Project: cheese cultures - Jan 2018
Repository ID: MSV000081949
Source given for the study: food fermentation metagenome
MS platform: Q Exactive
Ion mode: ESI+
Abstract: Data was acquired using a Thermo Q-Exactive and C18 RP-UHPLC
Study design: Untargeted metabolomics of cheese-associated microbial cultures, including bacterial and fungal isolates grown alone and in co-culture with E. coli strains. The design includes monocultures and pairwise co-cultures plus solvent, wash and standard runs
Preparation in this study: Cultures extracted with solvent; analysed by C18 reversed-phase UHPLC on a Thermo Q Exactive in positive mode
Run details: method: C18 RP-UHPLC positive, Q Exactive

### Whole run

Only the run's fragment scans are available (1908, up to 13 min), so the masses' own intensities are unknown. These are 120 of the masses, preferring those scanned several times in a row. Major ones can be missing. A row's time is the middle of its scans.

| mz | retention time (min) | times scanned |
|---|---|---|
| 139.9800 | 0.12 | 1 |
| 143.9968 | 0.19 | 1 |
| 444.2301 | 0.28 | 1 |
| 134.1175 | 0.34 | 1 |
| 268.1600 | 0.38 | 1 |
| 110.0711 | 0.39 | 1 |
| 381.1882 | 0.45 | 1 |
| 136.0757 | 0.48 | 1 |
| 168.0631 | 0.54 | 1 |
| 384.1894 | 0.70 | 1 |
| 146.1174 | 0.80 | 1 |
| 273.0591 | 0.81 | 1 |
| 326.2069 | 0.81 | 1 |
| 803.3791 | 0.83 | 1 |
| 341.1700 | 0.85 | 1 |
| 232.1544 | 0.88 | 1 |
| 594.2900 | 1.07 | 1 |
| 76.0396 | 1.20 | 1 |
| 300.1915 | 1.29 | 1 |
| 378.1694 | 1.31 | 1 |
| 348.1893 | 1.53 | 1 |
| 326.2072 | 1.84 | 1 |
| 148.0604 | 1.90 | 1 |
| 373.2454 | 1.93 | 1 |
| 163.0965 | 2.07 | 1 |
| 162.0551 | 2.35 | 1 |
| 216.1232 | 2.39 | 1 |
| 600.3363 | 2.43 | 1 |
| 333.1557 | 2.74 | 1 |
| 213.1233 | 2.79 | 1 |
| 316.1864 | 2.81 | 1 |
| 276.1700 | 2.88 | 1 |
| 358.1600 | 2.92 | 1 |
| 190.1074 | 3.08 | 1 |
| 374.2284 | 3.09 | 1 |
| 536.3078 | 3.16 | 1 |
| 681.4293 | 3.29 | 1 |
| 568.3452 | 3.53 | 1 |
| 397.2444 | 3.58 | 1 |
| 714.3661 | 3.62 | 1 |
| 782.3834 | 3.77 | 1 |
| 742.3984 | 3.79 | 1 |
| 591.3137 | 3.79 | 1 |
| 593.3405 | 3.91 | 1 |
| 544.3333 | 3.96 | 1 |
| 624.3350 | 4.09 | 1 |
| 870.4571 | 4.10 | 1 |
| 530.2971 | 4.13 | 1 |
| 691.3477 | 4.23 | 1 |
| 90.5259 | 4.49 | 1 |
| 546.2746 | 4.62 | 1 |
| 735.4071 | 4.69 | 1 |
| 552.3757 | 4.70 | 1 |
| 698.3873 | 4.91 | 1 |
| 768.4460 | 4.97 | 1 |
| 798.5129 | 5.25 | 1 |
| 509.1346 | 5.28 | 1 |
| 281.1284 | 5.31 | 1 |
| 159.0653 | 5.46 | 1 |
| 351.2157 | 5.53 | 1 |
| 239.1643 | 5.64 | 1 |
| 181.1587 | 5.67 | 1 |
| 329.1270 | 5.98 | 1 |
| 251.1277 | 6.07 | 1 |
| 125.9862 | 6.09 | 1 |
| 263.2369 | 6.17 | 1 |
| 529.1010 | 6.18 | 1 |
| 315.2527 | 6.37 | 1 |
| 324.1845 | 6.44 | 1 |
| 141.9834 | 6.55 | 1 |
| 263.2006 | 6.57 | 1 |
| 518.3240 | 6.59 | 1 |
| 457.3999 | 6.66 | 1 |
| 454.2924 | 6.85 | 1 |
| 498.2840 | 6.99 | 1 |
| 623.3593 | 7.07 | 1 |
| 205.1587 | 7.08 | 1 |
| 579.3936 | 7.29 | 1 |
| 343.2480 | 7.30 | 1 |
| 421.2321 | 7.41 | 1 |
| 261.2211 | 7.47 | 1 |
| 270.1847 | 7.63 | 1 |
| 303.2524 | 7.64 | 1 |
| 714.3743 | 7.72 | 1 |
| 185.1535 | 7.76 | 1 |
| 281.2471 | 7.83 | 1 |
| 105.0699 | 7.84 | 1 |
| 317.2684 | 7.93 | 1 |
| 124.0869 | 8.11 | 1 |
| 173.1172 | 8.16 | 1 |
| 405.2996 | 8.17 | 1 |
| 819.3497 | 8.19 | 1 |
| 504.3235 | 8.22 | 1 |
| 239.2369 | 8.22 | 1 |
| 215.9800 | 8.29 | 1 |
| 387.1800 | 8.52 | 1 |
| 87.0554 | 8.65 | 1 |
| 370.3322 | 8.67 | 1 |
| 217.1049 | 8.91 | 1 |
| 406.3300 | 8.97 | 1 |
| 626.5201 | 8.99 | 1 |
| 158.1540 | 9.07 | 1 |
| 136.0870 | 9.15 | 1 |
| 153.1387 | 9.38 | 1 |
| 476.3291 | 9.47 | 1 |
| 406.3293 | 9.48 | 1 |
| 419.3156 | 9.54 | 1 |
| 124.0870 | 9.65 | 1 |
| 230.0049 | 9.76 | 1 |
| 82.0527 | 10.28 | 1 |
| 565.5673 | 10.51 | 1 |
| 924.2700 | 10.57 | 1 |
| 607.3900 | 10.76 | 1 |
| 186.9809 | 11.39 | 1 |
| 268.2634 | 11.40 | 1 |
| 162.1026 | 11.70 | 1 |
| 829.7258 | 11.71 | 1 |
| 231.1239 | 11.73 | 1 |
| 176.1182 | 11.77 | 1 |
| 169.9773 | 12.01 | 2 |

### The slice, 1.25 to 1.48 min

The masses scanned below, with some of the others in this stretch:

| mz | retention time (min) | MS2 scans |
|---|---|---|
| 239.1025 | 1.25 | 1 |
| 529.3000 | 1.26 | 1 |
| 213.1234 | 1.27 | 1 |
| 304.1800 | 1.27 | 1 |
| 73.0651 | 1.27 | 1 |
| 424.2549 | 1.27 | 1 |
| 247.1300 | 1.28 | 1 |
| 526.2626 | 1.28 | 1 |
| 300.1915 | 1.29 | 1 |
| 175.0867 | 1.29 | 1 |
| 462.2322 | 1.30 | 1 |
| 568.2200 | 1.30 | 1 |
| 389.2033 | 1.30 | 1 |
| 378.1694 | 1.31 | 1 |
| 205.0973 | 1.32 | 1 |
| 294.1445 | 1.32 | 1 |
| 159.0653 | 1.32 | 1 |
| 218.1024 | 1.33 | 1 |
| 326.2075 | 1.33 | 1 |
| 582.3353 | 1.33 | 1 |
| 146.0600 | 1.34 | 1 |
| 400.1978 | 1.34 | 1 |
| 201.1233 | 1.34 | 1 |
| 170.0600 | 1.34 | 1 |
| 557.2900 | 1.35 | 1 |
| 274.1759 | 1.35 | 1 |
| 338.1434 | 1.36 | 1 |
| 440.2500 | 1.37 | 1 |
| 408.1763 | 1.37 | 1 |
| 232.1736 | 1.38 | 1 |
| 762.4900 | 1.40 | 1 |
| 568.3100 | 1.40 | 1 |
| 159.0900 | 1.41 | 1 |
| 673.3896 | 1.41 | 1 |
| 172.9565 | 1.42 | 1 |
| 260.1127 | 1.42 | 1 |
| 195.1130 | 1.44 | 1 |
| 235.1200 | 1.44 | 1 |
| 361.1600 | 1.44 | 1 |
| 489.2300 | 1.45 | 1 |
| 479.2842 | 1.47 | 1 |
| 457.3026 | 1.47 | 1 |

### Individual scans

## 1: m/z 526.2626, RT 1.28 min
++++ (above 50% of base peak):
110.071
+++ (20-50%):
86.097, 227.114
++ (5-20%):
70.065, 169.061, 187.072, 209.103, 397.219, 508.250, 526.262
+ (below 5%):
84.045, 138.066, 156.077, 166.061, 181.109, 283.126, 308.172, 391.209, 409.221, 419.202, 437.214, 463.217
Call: C22H36N7O8+; most likely C22H35N7O8 as [M+H]+. No structure assigned. Class: Polypeptides.
Peaks: 526.262 precursor | 508.250 C22H34N7O7+ (H2O lost) | 397.219 C17H29N6O5+ | 227.114 C9H15N4O3+ | 209.103 C9H13N4O2+ | 169.061 C7H9N2O3+ | 156.077 C6H10N3O2+ | 110.071 C5H8N3+ | 86.097 C5H12N+ | 70.065 C4H8N+
Possible structures for C22H35N7O8 [M+H]+ (probability): CCC(C)C(NC(=O)CNC(=O)C(N)CCC(=O)O)C(=O)NC(Cc1cnc[nH]1)C(=O)NC(C)C(=O)O (in silico) (0.14) | CC(C)CC(NC(=O)CNC(=O)C(N)CCC(=O)O)C(=O)NC(Cc1cnc[nH]1)C(=O)NC(C)C(=O)O (0.08) | other (0.78)

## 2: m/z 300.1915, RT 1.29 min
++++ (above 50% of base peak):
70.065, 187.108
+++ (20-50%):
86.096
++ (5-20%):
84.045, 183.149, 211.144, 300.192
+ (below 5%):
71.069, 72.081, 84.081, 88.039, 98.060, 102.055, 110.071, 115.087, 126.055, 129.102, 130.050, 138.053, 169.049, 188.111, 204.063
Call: C14H26N3O4+; most likely C14H25N3O4 as [M+H]+. No structure assigned. Class: Carboxylic acids and derivatives.
Peaks: 300.192 precursor | 211.144 C11H19N2O2+ (C3H7NO2 lost) | 187.108 C8H15N2O3+ | 183.149 C10H19N2O+ | 86.096 C5H12N+ | 84.045 C4H6NO+ | 70.065 C4H8N+
Possible structures for C14H25N3O4 [M+H]+ (probability): Ile-Pro-Ala, CCC(C)C(N)C(=O)N1CCCC1C(=O)NC(C)C(=O)O (0.16) | Leu-Pro-Ala, CC(C)CC(N)C(=O)N1CCCC1C(=O)NC(C)C(=O)O (0.11) | other (0.73)

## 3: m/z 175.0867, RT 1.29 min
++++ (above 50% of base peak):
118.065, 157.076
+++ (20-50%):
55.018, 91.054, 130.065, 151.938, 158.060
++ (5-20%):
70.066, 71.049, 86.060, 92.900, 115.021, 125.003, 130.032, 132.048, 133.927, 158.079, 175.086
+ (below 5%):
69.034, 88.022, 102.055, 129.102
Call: C10H11N2O+; most likely C10H10N2O as [M+H]+. No structure assigned.
Peaks: 175.086 precursor | 158.060 C10H8NO+ (NH3 lost) | 157.076 C10H9N2+ (H2O lost) | 130.065 C9H8N+ (CH3NO lost) | 118.065 C8H8N+ (C2H3NO lost) | 91.054 C7H7+ (C3H4N2O lost) | 86.060 C4H8NO+ (C6H3N lost) | 71.049 C4H7O+ | 70.066 C4H8N+ | 69.034 C4H5O+ | 55.018 C3H3O+
Possible structures for C10H10N2O [M+H]+ (probability): 2-amino-1-(1H-indol-3-yl)ethanone, NCC(=O)c1c[nH]c2ccccc12 (0.32) | other (0.68)

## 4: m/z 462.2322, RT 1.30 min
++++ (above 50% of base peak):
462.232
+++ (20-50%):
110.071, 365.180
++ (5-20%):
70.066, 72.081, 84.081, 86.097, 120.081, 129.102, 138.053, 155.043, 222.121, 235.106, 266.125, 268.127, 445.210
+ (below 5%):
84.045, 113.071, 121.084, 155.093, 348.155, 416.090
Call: By mass alone: 155.093 C6H11N4O+, 129.102 C6H13N2O+, 120.081 C8H10N+, 113.071 C5H9N2O+, 110.071 C5H8N3+, 86.097 C5H12N+, 84.081 C5H10N+, 84.045 C4H6NO+, 72.081 C4H10N+, 70.066 C4H8N+. Commonly read as 120.081 (phenylalanine immonium), 110.071 (histidine immonium), 86.097 (leucine or isoleucine immonium), though other structures fit.

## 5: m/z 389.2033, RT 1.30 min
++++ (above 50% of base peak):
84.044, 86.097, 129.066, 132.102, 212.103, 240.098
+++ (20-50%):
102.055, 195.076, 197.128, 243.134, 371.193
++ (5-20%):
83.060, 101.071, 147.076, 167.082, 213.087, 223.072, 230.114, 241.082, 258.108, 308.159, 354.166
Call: C16H29N4O7+; most likely C16H28N4O7 as [M+H]+. No structure assigned.
Peaks: 371.193 C16H27N4O6+ (H2O lost) | 354.166 C16H24N3O6+ (H2O + NH3 lost) | 308.159 C15H22N3O4+ | 258.108 C10H16N3O5+ | 243.134 C11H19N2O4+ | 241.082 C10H13N2O5+ | 240.098 C10H14N3O4+ | 230.114 C9H16N3O4+ | 213.087 C9H13N2O4+ | 212.103 C9H14N3O3+ | 197.128 C10H17N2O2+ | 195.076 C9H11N2O3+ | 167.082 C8H11N2O2+ | 147.076 C5H11N2O3+ | 132.102 C6H14NO2+ | 129.066 C5H9N2O2+ | 102.055 C4H8NO2+ | 101.071 C4H9N2O+ | 86.097 C5H12N+ | 84.044 C4H6NO+ | 83.060 C4H7N2+

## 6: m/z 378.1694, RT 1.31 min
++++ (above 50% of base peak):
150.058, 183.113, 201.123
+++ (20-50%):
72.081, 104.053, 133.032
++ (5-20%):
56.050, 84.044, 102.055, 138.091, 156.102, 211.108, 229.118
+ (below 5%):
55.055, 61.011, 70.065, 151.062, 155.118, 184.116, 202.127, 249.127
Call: [M+H]+ of C15H27N3O6S; a weak lead is Glu-Val-Met, CSCCC(NC(=O)C(NC(=O)C(N)CCC(=O)O)C(C)C)C(=O)O or something close to it.
Peaks: 229.118 C10H17N2O4+ | 211.108 C10H15N2O3+ | 201.123 C9H17N2O3+ | 183.113 C9H15N2O2+ | 156.102 C8H14NO2+ | 155.118 C8H15N2O+ | 150.058 C5H12NO2S+ | 138.091 C8H12NO+ | 133.032 C5H9O2S+ | 104.053 C4H10NS+ | 102.055 C4H8NO2+ | 84.044 C4H6NO+ | 72.081 C4H10N+ | 56.050 C3H6N+

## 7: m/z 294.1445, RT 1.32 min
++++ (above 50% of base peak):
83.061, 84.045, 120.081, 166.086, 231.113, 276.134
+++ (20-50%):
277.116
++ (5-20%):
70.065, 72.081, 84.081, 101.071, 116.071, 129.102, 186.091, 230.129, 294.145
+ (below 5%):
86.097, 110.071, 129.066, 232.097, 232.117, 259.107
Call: [M+H]+ of C14H19N3O4; a weak lead is Gln-Phe, NC(=O)CCC(N)C(=O)NC(Cc1ccccc1)C(=O)O or something close to it. Class: Carboxylic acids and derivatives.
Peaks: 294.145 precursor | 276.134 C14H18N3O3+ (H2O lost) | 259.107 C14H15N2O3+ (H2O + NH3 lost) | 232.097 C13H14NO3+ (CH6N2O lost) | 231.113 C13H15N2O2+ (CH5NO2 lost) | 230.129 C13H16N3O+ (CH2O2 + H2O lost) | 186.091 C12H12NO+ | 166.086 C9H12NO2+ | 129.102 C6H13N2O+ | 120.081 C8H10N+ | 116.071 C5H10NO2+ | 110.071 C5H8N3+ | 101.071 C4H9N2O+ | 86.097 C5H12N+ | 84.081 C5H10N+ | 84.045 C4H6NO+ | 83.061 C4H7N2+ | 72.081 C4H10N+ | 70.065 C4H8N+

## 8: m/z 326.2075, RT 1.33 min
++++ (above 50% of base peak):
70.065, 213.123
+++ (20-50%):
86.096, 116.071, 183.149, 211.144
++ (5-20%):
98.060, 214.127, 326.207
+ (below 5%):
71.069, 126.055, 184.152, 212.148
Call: [M+H]+ of C16H27N3O4; a weak lead is Ile-Pro-Pro, CCC(C)C(N)C(=O)N1CCCC1C(=O)N1CCCC1C(=O)O or something close to it. Class: Polypeptides.
Peaks: 326.207 precursor | 213.123 C10H17N2O3+ | 211.144 C11H19N2O2+ | 183.149 C10H19N2O+ | 126.055 C6H8NO2+ | 116.071 C5H10NO2+ | 98.060 C5H8NO+ | 86.096 C5H12N+ | 70.065 C4H8N+

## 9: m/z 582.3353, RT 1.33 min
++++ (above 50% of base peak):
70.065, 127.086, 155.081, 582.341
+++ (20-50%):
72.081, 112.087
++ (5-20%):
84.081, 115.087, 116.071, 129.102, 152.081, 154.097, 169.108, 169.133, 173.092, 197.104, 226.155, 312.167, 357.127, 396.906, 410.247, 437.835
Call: By mass alone: 173.092 C7H13N2O3+, 169.133 C9H17N2O+, 169.108 C7H13N4O+, 155.081 C7H11N2O2+, 152.081 C7H10N3O+, 129.102 C6H13N2O+, 127.086 C6H11N2O+, 116.071 C5H10NO2+, 115.087 C5H11N2O+, 112.087 C5H10N3+, 84.081 C5H10N+, 72.081 C4H10N+, 70.065 C4H8N+. Commonly read as 70.065 (proline immonium), though other structures fit.

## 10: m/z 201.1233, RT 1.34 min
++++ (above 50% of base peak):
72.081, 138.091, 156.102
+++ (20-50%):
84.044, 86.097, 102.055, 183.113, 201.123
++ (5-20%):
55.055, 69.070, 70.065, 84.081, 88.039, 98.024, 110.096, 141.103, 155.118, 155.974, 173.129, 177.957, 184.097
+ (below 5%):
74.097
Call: Ion formula C9H17N2O3+; adduct and structure open. Class: Carboxylic acids and derivatives.
Peaks: 201.123 precursor | 184.097 C9H14NO3+ (NH3 lost) | 183.113 C9H15N2O2+ (H2O lost) | 173.129 C8H17N2O2+ (CO lost) | 156.102 C8H14NO2+ (CH3NO lost) | 155.118 C8H15N2O+ (CH2O2 lost) | 141.103 C7H13N2O+ (C2H4O2 lost) | 138.091 C8H12NO+ (CH5NO2 lost) | 110.096 C7H12N+ (C2H5NO3 lost) | 102.055 C4H8NO2+ (C5H9NO lost) | 98.024 C4H4NO2+ | 88.039 C3H6NO2+ | 86.097 C5H12N+ | 84.081 C5H10N+ | 84.044 C4H6NO+ | 72.081 C4H10N+ | 70.065 C4H8N+ | 69.070 C5H9+ | 55.055 C4H7+

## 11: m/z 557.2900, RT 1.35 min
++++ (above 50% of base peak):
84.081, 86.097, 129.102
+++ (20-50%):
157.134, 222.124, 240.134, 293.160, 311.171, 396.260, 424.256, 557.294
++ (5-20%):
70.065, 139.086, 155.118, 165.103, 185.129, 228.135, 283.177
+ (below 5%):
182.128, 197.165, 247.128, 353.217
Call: C24H41N6O9+; most likely C24H40N6O9 as [M+H]+. No structure assigned. Class: Peptidomimetics.
Peaks: 557.294 precursor | 424.256 C20H34N5O5+ | 283.177 C13H23N4O3+ | 240.134 C11H18N3O3+ | 228.135 C10H18N3O3+ | 222.124 C11H16N3O2+ | 185.129 C9H17N2O2+ | 182.128 C9H16N3O+ | 165.103 C9H13N2O+ | 157.134 C8H17N2O+ | 155.118 C8H15N2O+ | 139.086 C7H11N2O+ | 129.102 C6H13N2O+ | 86.097 C5H12N+ | 84.081 C5H10N+ | 70.065 C4H8N+

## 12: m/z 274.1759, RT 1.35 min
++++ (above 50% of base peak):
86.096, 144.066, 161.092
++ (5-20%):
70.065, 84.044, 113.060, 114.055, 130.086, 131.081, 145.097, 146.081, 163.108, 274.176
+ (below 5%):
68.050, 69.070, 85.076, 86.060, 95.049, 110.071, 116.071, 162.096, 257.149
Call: C12H24N3O4+; most likely C12H23N3O4 as [M+H]+. No structure assigned. Class: Carboxylic acids and derivatives.
Peaks: 274.176 precursor | 163.108 C6H15N2O3+ | 161.092 C6H13N2O3+ | 146.081 C6H12NO3+ | 145.097 C6H13N2O2+ | 144.066 C6H10NO3+ | 131.081 C5H11N2O2+ | 130.086 C6H12NO2+ | 114.055 C5H8NO2+ | 113.060 C6H9O2+ | 86.096 C5H12N+ | 86.060 C4H8NO+ | 84.044 C4H6NO+ | 70.065 C4H8N+ | 68.050 C4H6N+
Possible structures for C12H23N3O4 [M+H]+ (probability): COC(=O)C(CCC(N)=O)NC(=O)C(N)CC(C)C (in silico) (0.13) | CCC(C)C(N)C(=O)NC(CCC(N)=O)C(=O)OC (in silico) (0.05) | other (0.82)

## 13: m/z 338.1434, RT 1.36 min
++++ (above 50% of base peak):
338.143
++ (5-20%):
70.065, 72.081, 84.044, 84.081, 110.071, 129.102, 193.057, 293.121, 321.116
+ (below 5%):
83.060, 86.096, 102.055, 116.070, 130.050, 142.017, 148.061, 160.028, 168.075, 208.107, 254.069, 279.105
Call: [M+Na]+ of C12H21N5O5; a weak lead is N2-Acetyl-glutaminyl-glutamamide, CC(=O)NC(CCC(N)=O)C(=O)NC(CCC(N)=O)C(N)=O or something close to it.
Peaks: 338.143 precursor | 321.116 C12H18N4NaO5+ (NH3 lost) | 293.121 C11H18N4NaO4+ (CH3NO lost) | 193.057 C4H9N4O5+ | 168.075 C5H11N3NaO2+ | 148.061 C5H10NO4+ | 130.050 C5H8NO3+ | 129.102 C6H13N2O+ | 116.070 C5H10NO2+ | 110.071 C5H8N3+ | 102.055 C4H8NO2+ | 86.096 C5H12N+ | 84.081 C5H10N+ | 84.044 C4H6NO+ | 83.060 C4H7N2+ | 72.081 C4H10N+ | 70.065 C4H8N+

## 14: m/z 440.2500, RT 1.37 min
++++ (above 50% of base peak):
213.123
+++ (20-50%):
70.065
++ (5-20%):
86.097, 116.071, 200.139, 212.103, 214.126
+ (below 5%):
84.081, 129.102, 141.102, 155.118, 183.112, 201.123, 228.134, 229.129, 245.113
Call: C20H34N5O6+; most likely C20H33N5O6 as [M+H]+. No structure assigned. Class: Polypeptides.
Peaks: 213.123 C10H17N2O3+ | 212.103 C9H14N3O3+ | 200.139 C9H18N3O2+ | 116.071 C5H10NO2+ | 86.097 C5H12N+ | 70.065 C4H8N+
Possible structures for C20H33N5O6 [M+H]+ (probability): CCC(C)C(NC(=O)C(N)CC(N)=O)C(=O)N1CCCC1C(=O)N1CCCC1C(=O)O (in silico) (0.15) | other (0.85)

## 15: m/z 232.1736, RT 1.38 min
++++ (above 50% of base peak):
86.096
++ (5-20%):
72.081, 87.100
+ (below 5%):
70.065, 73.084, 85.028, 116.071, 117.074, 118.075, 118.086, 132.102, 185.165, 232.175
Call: [M+H]+ of C11H22N2O3; a weak lead is ValylIsoleucine, CCC(C)C(NC(=O)C(N)C(C)C)C(=O)O or something close to it. Class: Carboxylic acids and derivatives. What was isolated is the M+1 isotope of that ion.

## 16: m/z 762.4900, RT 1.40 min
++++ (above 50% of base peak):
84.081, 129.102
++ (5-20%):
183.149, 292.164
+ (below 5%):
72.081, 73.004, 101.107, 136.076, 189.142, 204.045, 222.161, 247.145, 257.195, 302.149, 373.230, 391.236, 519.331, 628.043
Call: By mass alone: 129.102 C6H13N2O+, 84.081 C5H10N+. Commonly read as 84.081 (lysine or pipecolate immonium), though other structures fit.

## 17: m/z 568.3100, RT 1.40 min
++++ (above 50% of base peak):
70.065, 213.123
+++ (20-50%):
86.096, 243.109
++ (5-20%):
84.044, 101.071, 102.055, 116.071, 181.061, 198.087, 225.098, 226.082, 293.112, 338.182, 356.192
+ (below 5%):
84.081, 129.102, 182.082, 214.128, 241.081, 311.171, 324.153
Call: [M+H]+ of C25H41N7O8; a weak lead is CCC(C)C(NC(=O)C(CC(N)=O)NC(=O)C(N)CCC(N)=O)C(=O)N1CCCC1C(=O)N1CCCC1C(=O)O or something close to it. Class: Polypeptides.
Peaks: 356.192 C15H26N5O5+ | 293.112 C14H17N2O5+ | 243.109 C9H15N4O4+ | 226.082 C9H12N3O4+ | 225.098 C9H13N4O3+ | 213.123 C10H17N2O3+ | 198.087 C8H12N3O3+ | 181.061 C8H9N2O3+ | 116.071 C5H10NO2+ | 102.055 C4H8NO2+ | 101.071 C4H9N2O+ | 86.096 C5H12N+ | 84.044 C4H6NO+ | 70.065 C4H8N+
Possible structures for C25H41N7O8 [M+H]+ (probability): CCC(C)C(NC(=O)C(CC(N)=O)NC(=O)C(N)CCC(N)=O)C(=O)N1CCCC1C(=O)N1CCCC1C(=O)O (0.17) | CC(C)CC(NC(=O)C(CC(N)=O)NC(=O)C(N)CCC(N)=O)C(=O)N1CCCC1C(=O)N1CCCC1C(=O)O (in silico) (0.04) | other (0.79)

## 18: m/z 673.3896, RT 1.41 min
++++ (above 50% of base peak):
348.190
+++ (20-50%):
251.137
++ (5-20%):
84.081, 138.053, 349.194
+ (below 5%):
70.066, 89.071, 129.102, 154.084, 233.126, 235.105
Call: Elutes with scan 8, and together they fit one molecule, C16H27N3O4, as [M+H]+ there and [2M+Na]+ here. So this ion is probably C32H54N6NaO8+.
Peaks: 348.190 C16H27N3NaO4+ | 251.137 C11H20N2NaO3+ | 235.105 C10H16N2NaO3+ | 138.053 C5H9NNaO2+ | 84.081 C5H10N+

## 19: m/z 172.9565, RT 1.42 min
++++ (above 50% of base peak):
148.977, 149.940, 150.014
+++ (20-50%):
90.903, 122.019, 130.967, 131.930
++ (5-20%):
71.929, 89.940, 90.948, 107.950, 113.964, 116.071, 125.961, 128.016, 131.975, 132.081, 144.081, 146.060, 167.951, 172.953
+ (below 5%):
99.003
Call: Reads as inorganic or metal-containing ion.

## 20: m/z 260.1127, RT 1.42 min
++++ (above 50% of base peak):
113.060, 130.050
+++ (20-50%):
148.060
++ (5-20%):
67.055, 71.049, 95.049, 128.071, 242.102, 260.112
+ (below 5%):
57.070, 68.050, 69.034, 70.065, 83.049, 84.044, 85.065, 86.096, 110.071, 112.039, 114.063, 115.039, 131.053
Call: Ion formula C11H18NO6+; adduct and structure open.
Peaks: 260.112 precursor | 242.102 C11H16NO5+ (H2O lost) | 148.060 C5H10NO4+ | 130.050 C5H8NO3+ | 128.071 C6H10NO2+ | 115.039 C5H7O3+ | 113.060 C6H9O2+ | 95.049 C6H7O+ | 71.049 C4H7O+ | 67.055 C5H7+

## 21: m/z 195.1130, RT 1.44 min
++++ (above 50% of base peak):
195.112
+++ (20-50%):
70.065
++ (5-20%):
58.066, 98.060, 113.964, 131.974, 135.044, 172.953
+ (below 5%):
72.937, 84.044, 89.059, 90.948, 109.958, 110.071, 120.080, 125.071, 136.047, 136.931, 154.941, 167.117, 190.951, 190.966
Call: Ion formula C10H15N2O2+; adduct and structure open. Class: Carboxylic acids and derivatives. Possibly formed in the source.
Peaks: 195.112 precursor | 135.044 C8H7O2+ (C2H8N2 lost) | 125.071 C6H9N2O+ (C4H6O lost) | 120.080 C8H10N+ (C2H5NO2 lost) | 98.060 C5H8NO+ (C5H7NO lost) | 70.065 C4H8N+ | 58.066 C3H8N+

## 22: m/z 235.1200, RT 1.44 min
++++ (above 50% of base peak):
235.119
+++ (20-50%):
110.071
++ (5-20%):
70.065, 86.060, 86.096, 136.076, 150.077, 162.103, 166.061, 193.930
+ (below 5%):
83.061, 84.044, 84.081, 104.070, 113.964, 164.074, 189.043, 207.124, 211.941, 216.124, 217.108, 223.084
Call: [M+H]+ of C11H14N4O2, probably Cyclo(his-pro), O=C1C(Cc2cnc[nH]2)N=C(O)C2CCCN12.
Peaks: 235.119 precursor | 217.108 C11H13N4O+ (H2O lost) | 207.124 C10H15N4O+ (CO lost) | 166.061 C7H8N3O2+ (C4H7N lost) | 162.103 C9H12N3+ (C2H3NO2 lost) | 136.076 C8H10NO+ (C3H5N3O lost) | 110.071 C5H8N3+ histidine immonium | 104.070 C4H10NO2+ | 86.096 C5H12N+ | 86.060 C4H8NO+ | 84.081 C5H10N+ | 84.044 C4H6NO+ | 83.061 C4H7N2+ | 70.065 C4H8N+ pyrrolinium (proline/pyrrolidine immonium)
Possible structures for C11H14N4O2 [M+H]+ (probability): Cyclo(his-pro), O=C1C(Cc2cnc[nH]2)N=C(O)C2CCCN12 (0.90) | other (0.10)

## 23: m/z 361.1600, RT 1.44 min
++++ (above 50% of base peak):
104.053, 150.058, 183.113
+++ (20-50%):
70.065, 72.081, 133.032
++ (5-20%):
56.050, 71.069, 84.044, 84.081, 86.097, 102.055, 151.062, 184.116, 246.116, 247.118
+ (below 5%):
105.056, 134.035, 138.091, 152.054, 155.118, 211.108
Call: By mass alone: 102.055 C4H8NO2+, 86.097 C5H12N+, 84.081 C5H10N+, 84.044 C4H6NO+, 72.081 C4H10N+, 70.065 C4H8N+, 56.050 C3H6N+. Commonly read as 70.065 (proline immonium), though other structures fit.

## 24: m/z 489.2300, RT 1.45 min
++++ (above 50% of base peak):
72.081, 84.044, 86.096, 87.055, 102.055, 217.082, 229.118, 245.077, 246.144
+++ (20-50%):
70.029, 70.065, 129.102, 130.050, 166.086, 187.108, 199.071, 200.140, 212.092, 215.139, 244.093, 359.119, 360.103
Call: C19H33N6O9+; most likely C19H32N6O9 as [M+H]+. No structure assigned. Class: Polypeptides.
Peaks: 360.103 C13H18N3O9+ | 359.119 C13H19N4O8+ | 246.144 C10H20N3O4+ | 245.077 C9H13N2O6+ | 244.093 C9H14N3O5+ | 229.118 C10H17N2O4+ | 217.082 C8H13N2O5+ | 215.139 C10H19N2O3+ | 212.092 C10H14NO4+ | 200.140 C9H18N3O2+ | 199.071 C8H11N2O4+ | 187.108 C8H15N2O3+ | 166.086 C9H12NO2+ | 130.050 C5H8NO3+ | 129.102 C6H13N2O+ | 102.055 C4H8NO2+ | 87.055 C3H7N2O+ | 86.096 C5H12N+ | 84.044 C4H6NO+ | 72.081 C4H10N+ | 70.065 C4H8N+ | 70.029 C3H4NO+
Possible structures for C19H32N6O9 [M+H]+ (probability): CCC(C)C(NC(=O)C(CC(N)=O)NC(=O)C(CCC(=O)O)NC(=O)C(N)CC(N)=O)C(=O)O (0.10) | CC(C)CC(NC(=O)C(CC(N)=O)NC(=O)C(CCC(=O)O)NC(=O)C(N)CC(N)=O)C(=O)O (in silico) (0.08) | other (0.82)

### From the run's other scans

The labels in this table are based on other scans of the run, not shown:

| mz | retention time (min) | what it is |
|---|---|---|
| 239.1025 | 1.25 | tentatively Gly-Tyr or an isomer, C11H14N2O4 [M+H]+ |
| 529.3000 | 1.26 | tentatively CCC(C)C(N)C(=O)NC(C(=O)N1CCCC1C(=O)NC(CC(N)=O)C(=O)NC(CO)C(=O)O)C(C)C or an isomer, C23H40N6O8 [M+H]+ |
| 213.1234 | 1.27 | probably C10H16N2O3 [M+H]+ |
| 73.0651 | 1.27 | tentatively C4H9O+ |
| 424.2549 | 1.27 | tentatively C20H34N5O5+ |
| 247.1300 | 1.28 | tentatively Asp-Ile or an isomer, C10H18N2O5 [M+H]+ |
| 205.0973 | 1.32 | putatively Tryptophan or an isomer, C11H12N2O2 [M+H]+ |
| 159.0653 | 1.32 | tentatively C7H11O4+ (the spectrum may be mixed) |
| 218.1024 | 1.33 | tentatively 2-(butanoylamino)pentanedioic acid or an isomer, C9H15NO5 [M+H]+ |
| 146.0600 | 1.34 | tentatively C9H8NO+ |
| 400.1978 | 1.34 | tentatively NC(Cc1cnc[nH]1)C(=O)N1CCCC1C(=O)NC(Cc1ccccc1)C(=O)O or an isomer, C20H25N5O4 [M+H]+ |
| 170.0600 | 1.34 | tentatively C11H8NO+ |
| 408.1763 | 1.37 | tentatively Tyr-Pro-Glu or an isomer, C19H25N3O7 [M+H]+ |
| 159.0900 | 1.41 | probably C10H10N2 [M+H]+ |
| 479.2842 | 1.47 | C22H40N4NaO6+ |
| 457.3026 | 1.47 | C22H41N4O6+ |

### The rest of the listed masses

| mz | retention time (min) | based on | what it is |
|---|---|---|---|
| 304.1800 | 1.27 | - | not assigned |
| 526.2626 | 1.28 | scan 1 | probably C22H35N7O8 [M+H]+ |
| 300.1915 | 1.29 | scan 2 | probably C14H25N3O4 [M+H]+ |
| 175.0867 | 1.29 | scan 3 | probably C10H10N2O [M+H]+ |
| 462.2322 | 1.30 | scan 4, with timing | probably [M+Na]+ of the molecule that gives 440.2500 (C20H33N5O6) |
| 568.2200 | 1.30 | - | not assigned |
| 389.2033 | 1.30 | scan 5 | probably C16H28N4O7 [M+H]+ |
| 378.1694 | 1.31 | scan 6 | tentatively Glu-Val-Met or an isomer, C15H27N3O6S [M+H]+ |
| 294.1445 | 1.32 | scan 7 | tentatively Gln-Phe or an isomer, C14H19N3O4 [M+H]+ |
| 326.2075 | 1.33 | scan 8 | tentatively Ile-Pro-Pro or an isomer, C16H27N3O4 [M+H]+ |
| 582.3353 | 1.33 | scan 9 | not assigned |
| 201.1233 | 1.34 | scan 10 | C9H17N2O3+ |
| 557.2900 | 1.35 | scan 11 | probably C24H40N6O9 [M+H]+ |
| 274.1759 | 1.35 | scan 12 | probably C12H23N3O4 [M+H]+ |
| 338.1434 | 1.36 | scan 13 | tentatively N2-Acetyl-glutaminyl-glutamamide or an isomer, C12H21N5O5 [M+Na]+ |
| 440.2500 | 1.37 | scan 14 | probably C20H33N5O6 [M+H]+ |
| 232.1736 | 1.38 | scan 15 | perhaps an isotope peak of C11H23N2O3+ |
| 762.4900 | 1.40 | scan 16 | not assigned |
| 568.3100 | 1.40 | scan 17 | tentatively CCC(C)C(NC(=O)C(CC(N)=O)NC(=O)C(N)CCC(N)=O)C(=O)N1CCCC1C(=O)N1CCCC1C(=O)O or an isomer, C25H41N7O8 [M+H]+ |
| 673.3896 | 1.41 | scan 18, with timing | probably [2M+Na]+ of the molecule that gives 326.2075 (tentatively Ile-Pro-Pro or an isomer) |
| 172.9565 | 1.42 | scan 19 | probably an inorganic or metal-containing ion |
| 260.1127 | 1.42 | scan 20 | C11H18NO6+ |
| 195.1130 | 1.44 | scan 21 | C10H15N2O2+ |
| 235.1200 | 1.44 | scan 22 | likely Cyclo(his-pro), C11H14N4O2 [M+H]+ |
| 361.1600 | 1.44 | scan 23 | not assigned |
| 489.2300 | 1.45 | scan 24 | probably C19H32N6O9 [M+H]+ |

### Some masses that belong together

- At 1.33 min, 2 masses probably come from one molecule, tentatively Ile-Pro-Pro or an isomer (C16H27N3O4): 326.2075 [M+H]+ and 673.3896 [2M+Na]+.
- At 1.37 min, 2 masses probably come from one molecule, C20H33N5O6: 440.2500 [M+H]+ and 462.2322 [M+Na]+.